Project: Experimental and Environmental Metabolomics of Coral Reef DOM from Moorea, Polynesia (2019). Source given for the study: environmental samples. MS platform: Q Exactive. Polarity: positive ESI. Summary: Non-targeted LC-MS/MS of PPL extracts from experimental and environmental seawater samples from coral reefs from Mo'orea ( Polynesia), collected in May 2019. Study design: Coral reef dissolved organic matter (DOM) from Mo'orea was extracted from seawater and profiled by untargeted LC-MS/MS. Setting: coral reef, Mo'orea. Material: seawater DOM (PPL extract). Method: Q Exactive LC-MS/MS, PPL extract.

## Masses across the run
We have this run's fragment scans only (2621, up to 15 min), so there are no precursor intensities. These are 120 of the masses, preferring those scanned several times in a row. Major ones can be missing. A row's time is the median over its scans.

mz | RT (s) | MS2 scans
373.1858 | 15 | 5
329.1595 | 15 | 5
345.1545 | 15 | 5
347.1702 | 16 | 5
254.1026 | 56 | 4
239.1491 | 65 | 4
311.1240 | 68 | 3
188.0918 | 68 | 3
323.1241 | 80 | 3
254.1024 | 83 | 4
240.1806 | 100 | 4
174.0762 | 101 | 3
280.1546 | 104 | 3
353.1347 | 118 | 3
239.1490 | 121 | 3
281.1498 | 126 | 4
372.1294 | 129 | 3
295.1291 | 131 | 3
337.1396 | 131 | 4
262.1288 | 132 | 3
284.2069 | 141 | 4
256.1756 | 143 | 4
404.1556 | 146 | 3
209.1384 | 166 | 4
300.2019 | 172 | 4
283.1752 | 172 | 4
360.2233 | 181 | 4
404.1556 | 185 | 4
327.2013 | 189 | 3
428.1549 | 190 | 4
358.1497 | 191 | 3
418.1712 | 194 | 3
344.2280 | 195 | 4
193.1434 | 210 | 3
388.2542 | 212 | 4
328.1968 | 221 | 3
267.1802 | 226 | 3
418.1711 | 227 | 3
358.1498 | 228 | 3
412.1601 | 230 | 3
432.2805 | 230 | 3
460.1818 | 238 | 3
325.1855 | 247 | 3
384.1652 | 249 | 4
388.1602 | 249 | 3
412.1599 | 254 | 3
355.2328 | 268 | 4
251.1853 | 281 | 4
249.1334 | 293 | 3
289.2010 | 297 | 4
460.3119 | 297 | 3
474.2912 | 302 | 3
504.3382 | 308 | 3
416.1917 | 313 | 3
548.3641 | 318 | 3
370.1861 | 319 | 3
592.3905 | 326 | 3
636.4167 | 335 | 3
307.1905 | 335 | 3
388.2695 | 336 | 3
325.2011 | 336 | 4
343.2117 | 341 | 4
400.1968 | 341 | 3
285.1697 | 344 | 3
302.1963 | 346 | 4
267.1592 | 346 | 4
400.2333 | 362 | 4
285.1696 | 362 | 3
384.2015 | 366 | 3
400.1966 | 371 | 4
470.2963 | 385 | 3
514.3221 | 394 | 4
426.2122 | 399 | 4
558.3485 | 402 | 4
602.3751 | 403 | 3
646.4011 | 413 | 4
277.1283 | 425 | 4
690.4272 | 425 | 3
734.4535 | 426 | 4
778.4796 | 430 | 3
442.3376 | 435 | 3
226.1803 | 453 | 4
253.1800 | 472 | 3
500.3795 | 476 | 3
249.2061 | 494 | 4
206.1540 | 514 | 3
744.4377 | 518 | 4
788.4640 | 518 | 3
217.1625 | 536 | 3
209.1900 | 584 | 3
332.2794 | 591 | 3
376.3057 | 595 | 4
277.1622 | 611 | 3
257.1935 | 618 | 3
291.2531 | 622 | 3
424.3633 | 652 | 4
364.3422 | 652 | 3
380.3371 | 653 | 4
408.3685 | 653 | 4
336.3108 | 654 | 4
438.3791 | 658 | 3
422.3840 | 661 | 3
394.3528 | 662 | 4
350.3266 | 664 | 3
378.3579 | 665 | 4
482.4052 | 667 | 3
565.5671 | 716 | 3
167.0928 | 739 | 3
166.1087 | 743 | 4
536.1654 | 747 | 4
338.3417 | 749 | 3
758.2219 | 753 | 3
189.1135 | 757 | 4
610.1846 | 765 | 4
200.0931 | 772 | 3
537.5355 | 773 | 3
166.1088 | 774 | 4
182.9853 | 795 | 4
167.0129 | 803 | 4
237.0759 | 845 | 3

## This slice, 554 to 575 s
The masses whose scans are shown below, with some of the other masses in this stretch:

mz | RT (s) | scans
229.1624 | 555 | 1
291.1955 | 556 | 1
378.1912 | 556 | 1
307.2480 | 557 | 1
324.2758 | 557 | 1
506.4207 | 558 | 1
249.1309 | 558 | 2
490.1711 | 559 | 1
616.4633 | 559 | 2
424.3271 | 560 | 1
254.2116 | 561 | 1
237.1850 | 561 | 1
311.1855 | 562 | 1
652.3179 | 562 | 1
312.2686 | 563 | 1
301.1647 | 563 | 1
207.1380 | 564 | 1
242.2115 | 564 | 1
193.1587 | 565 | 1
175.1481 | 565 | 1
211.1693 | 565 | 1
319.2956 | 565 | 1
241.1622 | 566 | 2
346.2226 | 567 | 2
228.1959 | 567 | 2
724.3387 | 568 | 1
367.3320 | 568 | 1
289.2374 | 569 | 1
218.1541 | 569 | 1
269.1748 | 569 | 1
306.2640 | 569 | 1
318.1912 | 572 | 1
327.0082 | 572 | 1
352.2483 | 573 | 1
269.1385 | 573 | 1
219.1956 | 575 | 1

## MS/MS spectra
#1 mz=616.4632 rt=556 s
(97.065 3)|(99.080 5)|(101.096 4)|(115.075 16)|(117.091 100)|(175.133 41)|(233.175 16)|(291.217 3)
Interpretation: [M+NH4]+ of C30H62O11: PPG (10), CC(O)COC(C)COC(C)COC(C)COC(C)COC(C)COC(C)COC(C)COC(C)COC(C)CO, or an isomer much like it. Class: Organooxygen compounds.
Peak assignments:
233.175 = C12H25O4+
175.133 = C9H19O3+
117.091 = C6H13O2+
115.075 = C6H11O2+
101.096 = C6H13O+
99.080 = C6H11O+
Structure candidates for C30H62O11 [M+NH4]+, most likely first:
PPG (10), CC(O)COC(C)COC(C)COC(C)COC(C)COC(C)COC(C)COC(C)COC(C)COC(C)CO: 0.48
CC(O)COC(C)COC(C)COC(C)COC(C)COCC(C)OCC(C)OCC(C)OCC(C)OCC(C)O: 0.10
none of these: 0.42

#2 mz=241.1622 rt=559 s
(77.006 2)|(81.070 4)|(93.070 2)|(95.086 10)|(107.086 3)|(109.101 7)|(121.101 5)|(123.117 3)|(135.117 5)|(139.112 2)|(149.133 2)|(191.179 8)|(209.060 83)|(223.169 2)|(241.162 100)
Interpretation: Ion formula probably C14H25OS+. This scan alone may not settle the call.

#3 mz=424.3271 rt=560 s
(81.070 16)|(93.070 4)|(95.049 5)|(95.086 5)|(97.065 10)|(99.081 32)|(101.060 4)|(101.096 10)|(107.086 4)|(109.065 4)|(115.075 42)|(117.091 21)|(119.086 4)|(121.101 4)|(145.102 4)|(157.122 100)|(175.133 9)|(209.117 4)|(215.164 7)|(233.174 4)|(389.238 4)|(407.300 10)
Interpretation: [M+NH4]+ of C21H42O7; a weak lead is C=CCOCC(C)OCC(C)OCC(C)OCC(C)OCC(C)OCC(C)O or something close to it.
Peak assignments:
407.300 = C21H43O7+ (loss of NH3)
215.164 = C12H23O3+
209.117 = C12H17O3+
175.133 = C9H19O3+
157.122 = C9H17O2+
145.102 = C11H13+
121.101 = C9H13+
119.086 = C9H11+
117.091 = C6H13O2+
115.075 = C6H11O2+
107.086 = C8H11+
101.096 = C6H13O+
99.081 = C6H11O+
97.065 = C6H9O+
95.086 = C7H11+
95.049 = C6H7O+
81.070 = C6H9+
Structure candidates for C21H42O7 [M+NH4]+, most likely first:
C=CCOCC(C)OCC(C)OCC(C)OCC(C)OCC(C)OCC(C)O: 0.41
none of these: 0.59

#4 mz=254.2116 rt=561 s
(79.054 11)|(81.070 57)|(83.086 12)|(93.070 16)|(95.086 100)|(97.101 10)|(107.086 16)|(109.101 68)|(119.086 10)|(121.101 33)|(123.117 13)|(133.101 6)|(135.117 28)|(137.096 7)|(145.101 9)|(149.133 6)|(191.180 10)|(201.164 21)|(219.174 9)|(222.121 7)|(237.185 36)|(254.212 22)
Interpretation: Composition C15H28NO2+; not identified further.
Peak assignments:
254.212 = C15H28NO2+ (precursor)
237.185 = C15H25O2+ (loss of NH3)
219.174 = C15H23O+ (loss of H2O + NH3)
201.164 = C15H21+ (loss of 2 H2O + NH3)
191.180 = C14H23+ (loss of CH5NO2)
149.133 = C11H17+ (loss of C4H11NO2)
137.096 = C9H13O+ (loss of C6H15NO)
135.117 = C10H15+ (loss of C5H13NO2)
133.101 = C10H13+
123.117 = C9H15+ (loss of C6H13NO2)
121.101 = C9H13+ (loss of C6H15NO2)
119.086 = C9H11+
109.101 = C8H13+ (loss of C7H15NO2)
107.086 = C8H11+ (loss of C7H17NO2)
97.101 = C7H13+ (loss of C8H15NO2)
95.086 = C7H11+ (loss of C8H17NO2)
93.070 = C7H9+ (loss of C8H19NO2)
83.086 = C6H11+ (loss of C9H17NO2)
81.070 = C6H9+ (loss of C9H19NO2)
79.054 = C6H7+ (loss of C9H21NO2)

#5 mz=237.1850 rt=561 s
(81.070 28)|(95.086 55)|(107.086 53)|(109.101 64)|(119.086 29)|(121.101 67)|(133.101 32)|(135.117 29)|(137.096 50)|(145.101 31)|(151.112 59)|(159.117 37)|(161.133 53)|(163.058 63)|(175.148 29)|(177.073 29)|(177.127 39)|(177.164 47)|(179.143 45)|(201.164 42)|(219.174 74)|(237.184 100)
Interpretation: Composition C15H25O2+; not identified further.
Peak assignments:
237.184 = C15H25O2+ (precursor)
219.174 = C15H23O+ (loss of H2O)
201.164 = C15H21+ (loss of 2 H2O)
179.143 = C12H19O+ (loss of C3H6O)
177.164 = C13H21+ (loss of C2H4O2)
177.127 = C12H17O+ (loss of C3H8O)
175.148 = C13H19+ (loss of C2H6O2)
161.133 = C12H17+ (loss of C3H8O2)
159.117 = C12H15+
151.112 = C10H15O+ (loss of C5H10O)
137.096 = C9H13O+ (loss of C6H12O)
135.117 = C10H15+ (loss of C5H10O2)
133.101 = C10H13+ (loss of C5H12O2)
121.101 = C9H13+ (loss of C6H12O2)
119.086 = C9H11+ (loss of C6H14O2)
109.101 = C8H13+ (loss of C7H12O2)
107.086 = C8H11+ (loss of C7H14O2)
95.086 = C7H11+ (loss of C8H14O2)
81.070 = C6H9+ (loss of C9H16O2)

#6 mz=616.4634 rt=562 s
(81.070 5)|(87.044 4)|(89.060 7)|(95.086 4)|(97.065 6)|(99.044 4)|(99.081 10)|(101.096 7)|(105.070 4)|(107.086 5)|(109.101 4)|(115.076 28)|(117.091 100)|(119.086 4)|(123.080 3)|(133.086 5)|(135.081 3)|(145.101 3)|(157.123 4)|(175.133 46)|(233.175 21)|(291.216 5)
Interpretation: [M+NH4]+ of C30H62O11; best candidate, uncertain: PPG (10), CC(O)COC(C)COC(C)COC(C)COC(C)COC(C)COC(C)COC(C)COC(C)COC(C)CO.
Peak assignments:
291.216 = C15H31O5+
233.175 = C12H25O4+
175.133 = C9H19O3+
133.086 = C6H13O3+
117.091 = C6H13O2+
115.076 = C6H11O2+
109.101 = C8H13+
107.086 = C8H11+
101.096 = C6H13O+
99.081 = C6H11O+
99.044 = C5H7O2+
97.065 = C6H9O+
95.086 = C7H11+
89.060 = C4H9O2+
81.070 = C6H9+
Structure candidates for C30H62O11 [M+NH4]+, most likely first:
PPG (10), CC(O)COC(C)COC(C)COC(C)COC(C)COC(C)COC(C)COC(C)COC(C)COC(C)CO: 0.67
CC(O)COC(C)COC(C)COC(C)COC(C)COCC(C)OCC(C)OCC(C)OCC(C)OCC(C)O: 0.07
none of these: 0.26

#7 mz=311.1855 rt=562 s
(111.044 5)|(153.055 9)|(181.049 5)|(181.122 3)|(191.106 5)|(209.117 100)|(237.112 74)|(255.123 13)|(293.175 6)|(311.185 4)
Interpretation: C17H27O5+; most likely C17H26O5 as [M+H]+. No structure assigned.
Peak assignments:
311.185 = C17H27O5+ (precursor)
293.175 = C17H25O4+ (loss of H2O)
255.123 = C13H19O5+ (loss of C4H8)
237.112 = C13H17O4+ (loss of C4H10O)
209.117 = C12H17O3+ (loss of C5H10O2)
191.106 = C12H15O2+ (loss of C5H12O3)
181.049 = C9H9O4+ (loss of C8H18O)
153.055 = C8H9O3+ (loss of C9H18O2)
111.044 = C6H7O2+

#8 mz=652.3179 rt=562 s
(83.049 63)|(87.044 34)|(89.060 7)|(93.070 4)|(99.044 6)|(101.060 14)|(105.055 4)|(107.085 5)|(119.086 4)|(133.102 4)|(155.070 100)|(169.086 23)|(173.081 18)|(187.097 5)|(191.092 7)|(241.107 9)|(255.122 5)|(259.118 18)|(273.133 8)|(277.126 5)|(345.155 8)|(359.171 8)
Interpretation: C29H50NO15+; most likely C29H46O15 as [M+NH4]+. No structure assigned.
Peak assignments:
359.171 = C17H27O8+
345.155 = C16H25O8+
273.133 = C13H21O6+
259.118 = C12H19O6+
255.122 = C13H19O5+
241.107 = C12H17O5+
191.092 = C8H15O5+
187.097 = C9H15O4+
173.081 = C8H13O4+
169.086 = C9H13O3+
155.070 = C8H11O3+
133.102 = C10H13+
119.086 = C9H11+
107.085 = C8H11+
105.055 = C4H9O3+
101.060 = C5H9O2+
99.044 = C5H7O2+
93.070 = C7H9+
89.060 = C4H9O2+
87.044 = C4H7O2+
83.049 = C5H7O+

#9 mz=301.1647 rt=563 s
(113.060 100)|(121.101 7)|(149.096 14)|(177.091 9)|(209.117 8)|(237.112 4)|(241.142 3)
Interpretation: C15H25O6+; most likely C15H24O6 as [M+H]+. No structure assigned.
Peak assignments:
209.117 = C12H17O3+ (loss of C3H8O3)
149.096 = C10H13O+ (loss of C5H12O5)
121.101 = C9H13+ (loss of C6H12O6)
113.060 = C6H9O2+ (loss of C9H16O4)

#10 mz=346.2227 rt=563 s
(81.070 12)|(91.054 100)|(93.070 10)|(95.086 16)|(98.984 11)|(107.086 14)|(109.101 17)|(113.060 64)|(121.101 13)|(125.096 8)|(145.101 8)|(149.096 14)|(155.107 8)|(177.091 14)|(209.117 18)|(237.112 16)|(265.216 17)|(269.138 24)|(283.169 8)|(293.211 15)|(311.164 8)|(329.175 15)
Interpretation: C17H32NO6+; most likely C17H28O6 as [M+NH4]+. No structure assigned. This scan alone may not settle the call.
Peak assignments:
269.138 = C14H21O5+
177.091 = C11H13O2+
155.107 = C9H15O2+ (loss of C8H17NO4)
149.096 = C10H13O+
145.101 = C11H13+
125.096 = C8H13O+
121.101 = C9H13+
113.060 = C6H9O2+
109.101 = C8H13+
107.086 = C8H11+
95.086 = C7H11+
93.070 = C7H9+
91.054 = C7H7+
81.070 = C6H9+

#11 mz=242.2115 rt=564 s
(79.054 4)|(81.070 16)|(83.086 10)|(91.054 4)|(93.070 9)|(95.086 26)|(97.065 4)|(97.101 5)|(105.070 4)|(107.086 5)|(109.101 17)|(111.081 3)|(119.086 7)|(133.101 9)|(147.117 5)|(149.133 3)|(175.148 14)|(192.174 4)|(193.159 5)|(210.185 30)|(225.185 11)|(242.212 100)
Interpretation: Composition C14H28NO2+; not identified further.
Peak assignments:
242.212 = C14H28NO2+ (precursor)
225.185 = C14H25O2+ (loss of NH3)
210.185 = C13H24NO+ (loss of CH4O)
193.159 = C13H21O+
192.174 = C13H22N+
175.148 = C13H19+
149.133 = C11H17+
147.117 = C11H15+
133.101 = C10H13+
119.086 = C9H11+
111.081 = C7H11O+ (loss of C7H17NO)
109.101 = C8H13+ (loss of C6H15NO2)
107.086 = C8H11+
105.070 = C8H9+
97.101 = C7H13+ (loss of C7H15NO2)
97.065 = C6H9O+ (loss of C8H19NO)
95.086 = C7H11+ (loss of C7H17NO2)
93.070 = C7H9+
91.054 = C7H7+
83.086 = C6H11+ (loss of C8H17NO2)
81.070 = C6H9+ (loss of C8H19NO2)
79.054 = C6H7+

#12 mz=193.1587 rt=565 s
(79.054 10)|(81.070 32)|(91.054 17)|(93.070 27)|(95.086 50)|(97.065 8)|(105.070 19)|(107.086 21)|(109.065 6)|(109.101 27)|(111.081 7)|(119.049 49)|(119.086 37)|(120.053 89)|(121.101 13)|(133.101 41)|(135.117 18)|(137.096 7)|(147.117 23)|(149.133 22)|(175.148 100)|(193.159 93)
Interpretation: Composition C13H21O+; not identified further. Possibly formed in the source.
Peak assignments:
193.159 = C13H21O+ (precursor)
175.148 = C13H19+ (loss of H2O)
149.133 = C11H17+ (loss of C2H4O)
147.117 = C11H15+ (loss of C2H6O)
137.096 = C9H13O+ (loss of C4H8)
135.117 = C10H15+ (loss of C3H6O)
133.101 = C10H13+ (loss of C3H8O)
121.101 = C9H13+ (loss of C4H8O)
119.086 = C9H11+ (loss of C4H10O)
111.081 = C7H11O+ (loss of C6H10)
109.101 = C8H13+ (loss of C5H8O)
109.065 = C7H9O+ (loss of C6H12)
107.086 = C8H11+ (loss of C5H10O)
105.070 = C8H9+ (loss of C5H12O)
97.065 = C6H9O+ (loss of C7H12)
95.086 = C7H11+ (loss of C6H10O)
93.070 = C7H9+ (loss of C6H12O)
91.054 = C7H7+ (loss of C6H14O)
81.070 = C6H9+ (loss of C7H12O)
79.054 = C6H7+ (loss of C7H14O)

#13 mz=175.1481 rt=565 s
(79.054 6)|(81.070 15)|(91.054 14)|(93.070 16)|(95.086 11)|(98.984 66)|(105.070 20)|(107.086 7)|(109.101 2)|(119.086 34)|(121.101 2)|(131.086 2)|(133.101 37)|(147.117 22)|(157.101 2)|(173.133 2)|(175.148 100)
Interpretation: Composition C13H19+; not identified further.
Peak assignments:
175.148 = C13H19+ (precursor)
147.117 = C11H15+ (loss of C2H4)
133.101 = C10H13+ (loss of C3H6)
119.086 = C9H11+ (loss of C4H8)
107.086 = C8H11+ (loss of C5H8)
105.070 = C8H9+ (loss of C5H10)
95.086 = C7H11+ (loss of C6H8)
93.070 = C7H9+ (loss of C6H10)
91.054 = C7H7+ (loss of C6H12)
81.070 = C6H9+ (loss of C7H10)
79.054 = C6H7+ (loss of C7H12)
Structure candidates for C13H20O [M+H-H2O]+, most likely first:
Ionone, CC(=O)C=CC1C(C)=CCCC1(C)C: 0.10
2,4,7-Tridecatrienal, CCCCCC=CCC=CC=CC=O: 0.06
CCC=CC=CC=CC=CC(O)CC (in silico): 0.04
6-prop-1-en-2-yl-2,3,4,4a,5,6,7,8-octahydronaphthalen-2-ol, C=C(C)C1CCC2=CC(O)CCC2C1: 0.04
C=CC=CCC(O)C=CC=CCCC (in silico): 0.03
none of these: 0.73

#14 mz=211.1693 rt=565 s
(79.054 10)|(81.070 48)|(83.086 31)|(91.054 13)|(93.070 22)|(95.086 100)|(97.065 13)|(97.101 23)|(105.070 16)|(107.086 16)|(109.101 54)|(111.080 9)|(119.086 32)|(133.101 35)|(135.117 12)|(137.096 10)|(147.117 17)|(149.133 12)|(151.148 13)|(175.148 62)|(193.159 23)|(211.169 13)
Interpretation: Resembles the [M+H-H2O]+ spectrum of 3-hydroxylauric acid (CCCCCCCCCC(O)CC(=O)O, m/z 199.1693); the precursor differs by +C. That gives C13H23O2+. The scaffold is a hypothesis.
Peak assignments:
211.169 = C13H23O2+ (precursor)
193.159 = C13H21O+ (loss of H2O)
175.148 = C13H19+ (loss of 2 H2O)
151.148 = C11H19+ (loss of C2H4O2)
149.133 = C11H17+ (loss of C2H6O2)
147.117 = C11H15+
137.096 = C9H13O+ (loss of C4H10O)
135.117 = C10H15+ (loss of C3H8O2)
133.101 = C10H13+
111.080 = C7H11O+ (loss of C6H12O)
109.101 = C8H13+ (loss of C5H10O2)
107.086 = C8H11+ (loss of C5H12O2)
105.070 = C8H9+
97.101 = C7H13+ (loss of C6H10O2)
97.065 = C6H9O+ (loss of C7H14O)
95.086 = C7H11+ (loss of C6H12O2)
93.070 = C7H9+ (loss of C6H14O2)
91.054 = C7H7+
83.086 = C6H11+ (loss of C7H12O2)
81.070 = C6H9+ (loss of C7H14O2)
79.054 = C6H7+ (loss of C7H16O2)

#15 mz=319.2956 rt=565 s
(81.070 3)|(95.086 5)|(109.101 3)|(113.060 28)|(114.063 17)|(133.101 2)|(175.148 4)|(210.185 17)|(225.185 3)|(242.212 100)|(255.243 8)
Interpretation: Ion formula probably C17H39N2O3+. This ion alone may not settle the call.
Peak assignments:
255.243 = C15H31N2O+
242.212 = C14H28NO2+
113.060 = C6H9O2+
95.086 = C7H11+

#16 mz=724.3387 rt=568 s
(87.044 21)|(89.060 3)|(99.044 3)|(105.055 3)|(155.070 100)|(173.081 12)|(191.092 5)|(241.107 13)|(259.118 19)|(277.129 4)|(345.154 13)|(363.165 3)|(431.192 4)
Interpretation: C32H54NO17+; most likely C32H50O17 as [M+NH4]+. No structure assigned.
Peak assignments:
345.154 = C16H25O8+
277.129 = C12H21O7+
259.118 = C12H19O6+
241.107 = C12H17O5+
191.092 = C8H15O5+
173.081 = C8H13O4+
155.070 = C8H11O3+
87.044 = C4H7O2+
Structure candidates for C32H50O17 [M+NH4]+, most likely first:
CC(O)CC(=O)OC(C)CC(=O)OC(C)CC(=O)OC(C)CC(=O)OC(C)CC(=O)OC(C)CC(=O)OC(C)CC(=O)OC(C)CC(=O)O (in silico): 0.24
none of these: 0.76

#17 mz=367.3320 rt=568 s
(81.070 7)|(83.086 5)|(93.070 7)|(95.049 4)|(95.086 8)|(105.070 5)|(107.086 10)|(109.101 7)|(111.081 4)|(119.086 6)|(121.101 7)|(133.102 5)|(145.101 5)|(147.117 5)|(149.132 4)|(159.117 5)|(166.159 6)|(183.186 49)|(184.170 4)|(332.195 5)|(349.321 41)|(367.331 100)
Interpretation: Ion formula probably C22H43N2O2+.
Peak assignments:
367.331 = C22H43N2O2+ (precursor)
349.321 = C22H41N2O+ (loss of H2O)
184.170 = C11H22NO+ (loss of C11H21NO)
183.186 = C11H23N2+ (loss of C11H20O2)
166.159 = C11H20N+
159.117 = C12H15+
149.132 = C11H17+
147.117 = C11H15+
145.101 = C11H13+
133.102 = C10H13+
121.101 = C9H13+
119.086 = C9H11+
111.081 = C7H11O+
109.101 = C8H13+
107.086 = C8H11+
105.070 = C8H9+
95.086 = C7H11+
95.049 = C6H7O+
93.070 = C7H9+
83.086 = C6H11+
81.070 = C6H9+

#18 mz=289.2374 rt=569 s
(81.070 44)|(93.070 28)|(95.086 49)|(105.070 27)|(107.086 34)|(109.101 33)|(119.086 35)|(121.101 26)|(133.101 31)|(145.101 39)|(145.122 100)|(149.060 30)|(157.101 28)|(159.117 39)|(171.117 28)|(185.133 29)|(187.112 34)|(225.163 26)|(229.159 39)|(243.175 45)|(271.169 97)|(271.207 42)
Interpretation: Ion formula probably C16H33O4+. This scan alone may not settle the call.

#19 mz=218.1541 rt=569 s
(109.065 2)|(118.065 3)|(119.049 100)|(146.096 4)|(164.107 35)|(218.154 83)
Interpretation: C14H20NO+; most likely C14H19NO as [M+H]+. No structure assigned.
Peak assignments:
218.154 = C14H20NO+ (precursor)
164.107 = C10H14NO+ (loss of C4H6)
119.049 = C8H7O+ (loss of C6H13N)

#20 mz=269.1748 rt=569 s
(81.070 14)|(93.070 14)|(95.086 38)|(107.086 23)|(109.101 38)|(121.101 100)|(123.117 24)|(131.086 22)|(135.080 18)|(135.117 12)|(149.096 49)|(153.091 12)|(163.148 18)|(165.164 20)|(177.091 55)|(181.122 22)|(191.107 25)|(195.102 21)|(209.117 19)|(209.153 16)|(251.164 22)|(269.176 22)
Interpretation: C15H25O4+; most likely C15H24O4 as [M+H]+. No structure assigned.
Peak assignments:
269.176 = C15H25O4+ (precursor)
251.164 = C15H23O3+ (loss of H2O)
209.153 = C13H21O2+ (loss of C2H4O2)
209.117 = C12H17O3+ (loss of C3H8O)
195.102 = C11H15O3+ (loss of C4H10O)
191.107 = C12H15O2+
181.122 = C11H17O2+ (loss of C4H8O2)
165.164 = C12H21+ (loss of C3H4O4)
163.148 = C12H19+ (loss of C3H6O4)
153.091 = C9H13O2+ (loss of C6H12O2)
149.096 = C10H13O+ (loss of C5H12O3)
135.117 = C10H15+ (loss of C5H10O4)
135.080 = C9H11O+ (loss of C6H14O3)
131.086 = C10H11+
123.117 = C9H15+ (loss of C6H10O4)
121.101 = C9H13+ (loss of C6H12O4)
109.101 = C8H13+ (loss of C7H12O4)
107.086 = C8H11+ (loss of C7H14O4)
95.086 = C7H11+ (loss of C8H14O4)
93.070 = C7H9+ (loss of C8H16O4)
81.070 = C6H9+ (loss of C9H16O4)

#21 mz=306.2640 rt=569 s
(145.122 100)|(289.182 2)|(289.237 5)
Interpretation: Ion formula probably C16H36NO4+.
Peak assignments:
289.237 = C16H33O4+ (loss of NH3)
145.122 = C8H17O2+ (loss of C8H19NO2)

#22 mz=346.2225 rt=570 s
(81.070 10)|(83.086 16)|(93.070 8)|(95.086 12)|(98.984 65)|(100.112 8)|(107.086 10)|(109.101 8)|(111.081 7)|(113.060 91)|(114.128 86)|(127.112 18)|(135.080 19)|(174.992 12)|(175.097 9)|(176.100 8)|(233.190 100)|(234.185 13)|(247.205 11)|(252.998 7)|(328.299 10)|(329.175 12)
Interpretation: Composition C17H32NO6+; not identified further. This scan alone may not settle the call.
Peak assignments:
234.185 = C15H24NO+
233.190 = C16H25O+
175.097 = C8H15O4+ (loss of C9H17NO2)
135.080 = C9H11O+
127.112 = C8H15O+
113.060 = C6H9O2+
111.081 = C7H11O+
109.101 = C8H13+
107.086 = C8H11+
95.086 = C7H11+
93.070 = C7H9+
83.086 = C6H11+
81.070 = C6H9+

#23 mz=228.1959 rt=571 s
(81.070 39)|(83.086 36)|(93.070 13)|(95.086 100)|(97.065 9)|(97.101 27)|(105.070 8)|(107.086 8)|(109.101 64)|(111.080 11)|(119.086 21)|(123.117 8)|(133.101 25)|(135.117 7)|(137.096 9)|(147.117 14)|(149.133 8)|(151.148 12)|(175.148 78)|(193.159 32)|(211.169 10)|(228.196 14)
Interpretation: Composition C13H26NO2+; not identified further. Class: Fatty Acyls.
Peak assignments:
228.196 = C13H26NO2+ (precursor)
211.169 = C13H23O2+ (loss of NH3)
193.159 = C13H21O+ (loss of H2O + NH3)
175.148 = C13H19+ (loss of 2 H2O + NH3)
151.148 = C11H19+ (loss of C2H7NO2)
149.133 = C11H17+
147.117 = C11H15+
135.117 = C10H15+
133.101 = C10H13+
123.117 = C9H15+ (loss of C4H11NO2)
119.086 = C9H11+
111.080 = C7H11O+ (loss of C6H15NO)
109.101 = C8H13+ (loss of C5H13NO2)
107.086 = C8H11+
105.070 = C8H9+
97.101 = C7H13+ (loss of C6H13NO2)
97.065 = C6H9O+ (loss of C7H17NO)
95.086 = C7H11+ (loss of C6H15NO2)
93.070 = C7H9+
83.086 = C6H11+ (loss of C7H15NO2)
81.070 = C6H9+ (loss of C7H17NO2)

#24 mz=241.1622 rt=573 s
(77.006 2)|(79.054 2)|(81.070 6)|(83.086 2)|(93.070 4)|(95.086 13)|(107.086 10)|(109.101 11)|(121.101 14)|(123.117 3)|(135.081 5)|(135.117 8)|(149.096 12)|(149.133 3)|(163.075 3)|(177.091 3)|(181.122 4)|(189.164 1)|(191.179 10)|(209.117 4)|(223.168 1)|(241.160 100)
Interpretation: Candidate ion formulas, none certain: C14H25OS+ 0.74. If C14H25OS+: fragments: 191.179 C14H23+, 189.164 C14H21+, 149.133 C11H17+, 149.096 C10H13O+, 135.117 C10H15+, 135.081 C9H11O+, 123.117 C9H15+, 121.101 C9H13+, 109.101 C8H13+, 107.086 C8H11+, 95.086 C7H11+, 93.070 C7H9+, 83.086 C6H11+, 81.070 C6H9+, 79.054 C6H7+, 77.006 C2H5OS+. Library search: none.

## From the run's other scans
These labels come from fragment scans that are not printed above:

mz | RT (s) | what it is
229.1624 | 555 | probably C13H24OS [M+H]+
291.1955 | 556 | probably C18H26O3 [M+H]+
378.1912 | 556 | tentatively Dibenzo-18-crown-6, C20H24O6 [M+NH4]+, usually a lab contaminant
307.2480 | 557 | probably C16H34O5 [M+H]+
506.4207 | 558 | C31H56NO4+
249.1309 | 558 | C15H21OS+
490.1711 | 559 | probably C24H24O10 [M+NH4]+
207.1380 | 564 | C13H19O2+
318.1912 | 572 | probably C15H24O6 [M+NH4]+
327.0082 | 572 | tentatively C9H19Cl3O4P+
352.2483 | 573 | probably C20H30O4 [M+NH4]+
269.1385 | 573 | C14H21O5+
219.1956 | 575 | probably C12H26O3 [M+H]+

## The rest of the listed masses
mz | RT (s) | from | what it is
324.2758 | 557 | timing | probably [M+NH4]+ of the molecule that gives 307.2480 (C16H34O5)
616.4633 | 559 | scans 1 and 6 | PPG (10) or an isomer, C30H62O11 [M+NH4]+, usually a lab contaminant
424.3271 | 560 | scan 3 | tentatively C=CCOCC(C)OCC(C)OCC(C)OCC(C)OCC(C)OCC(C)O or an isomer, C21H42O7 [M+NH4]+, usually a lab contaminant
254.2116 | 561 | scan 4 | C15H28NO2+
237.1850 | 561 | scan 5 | C15H25O2+
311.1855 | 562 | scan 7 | probably C17H26O5 [M+H]+
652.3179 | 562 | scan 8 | probably C29H46O15 [M+NH4]+
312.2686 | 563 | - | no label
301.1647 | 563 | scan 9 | probably C15H24O6 [M+H]+
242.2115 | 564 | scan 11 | C14H28NO2+
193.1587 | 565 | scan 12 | C13H21O+
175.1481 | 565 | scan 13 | C13H19+
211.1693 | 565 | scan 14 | C13H23O2+
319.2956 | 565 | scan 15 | tentatively C17H39N2O3+
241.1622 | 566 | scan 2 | tentatively C14H25OS+
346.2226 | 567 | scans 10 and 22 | probably C17H28O6 [M+NH4]+
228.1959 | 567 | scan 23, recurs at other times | C13H26NO2+ (perhaps background, or a peak's tail)
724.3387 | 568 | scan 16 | probably C32H50O17 [M+NH4]+
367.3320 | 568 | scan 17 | tentatively C22H43N2O2+
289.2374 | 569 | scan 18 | tentatively C16H33O4+
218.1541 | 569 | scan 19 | probably C14H19NO [M+H]+
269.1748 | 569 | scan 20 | probably C15H24O4 [M+H]+
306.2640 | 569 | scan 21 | tentatively C16H36NO4+

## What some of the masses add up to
- At 557 s, 2 masses probably come from one molecule, C16H34O5: 307.2480 [M+H]+ and 324.2758 [M+NH4]+.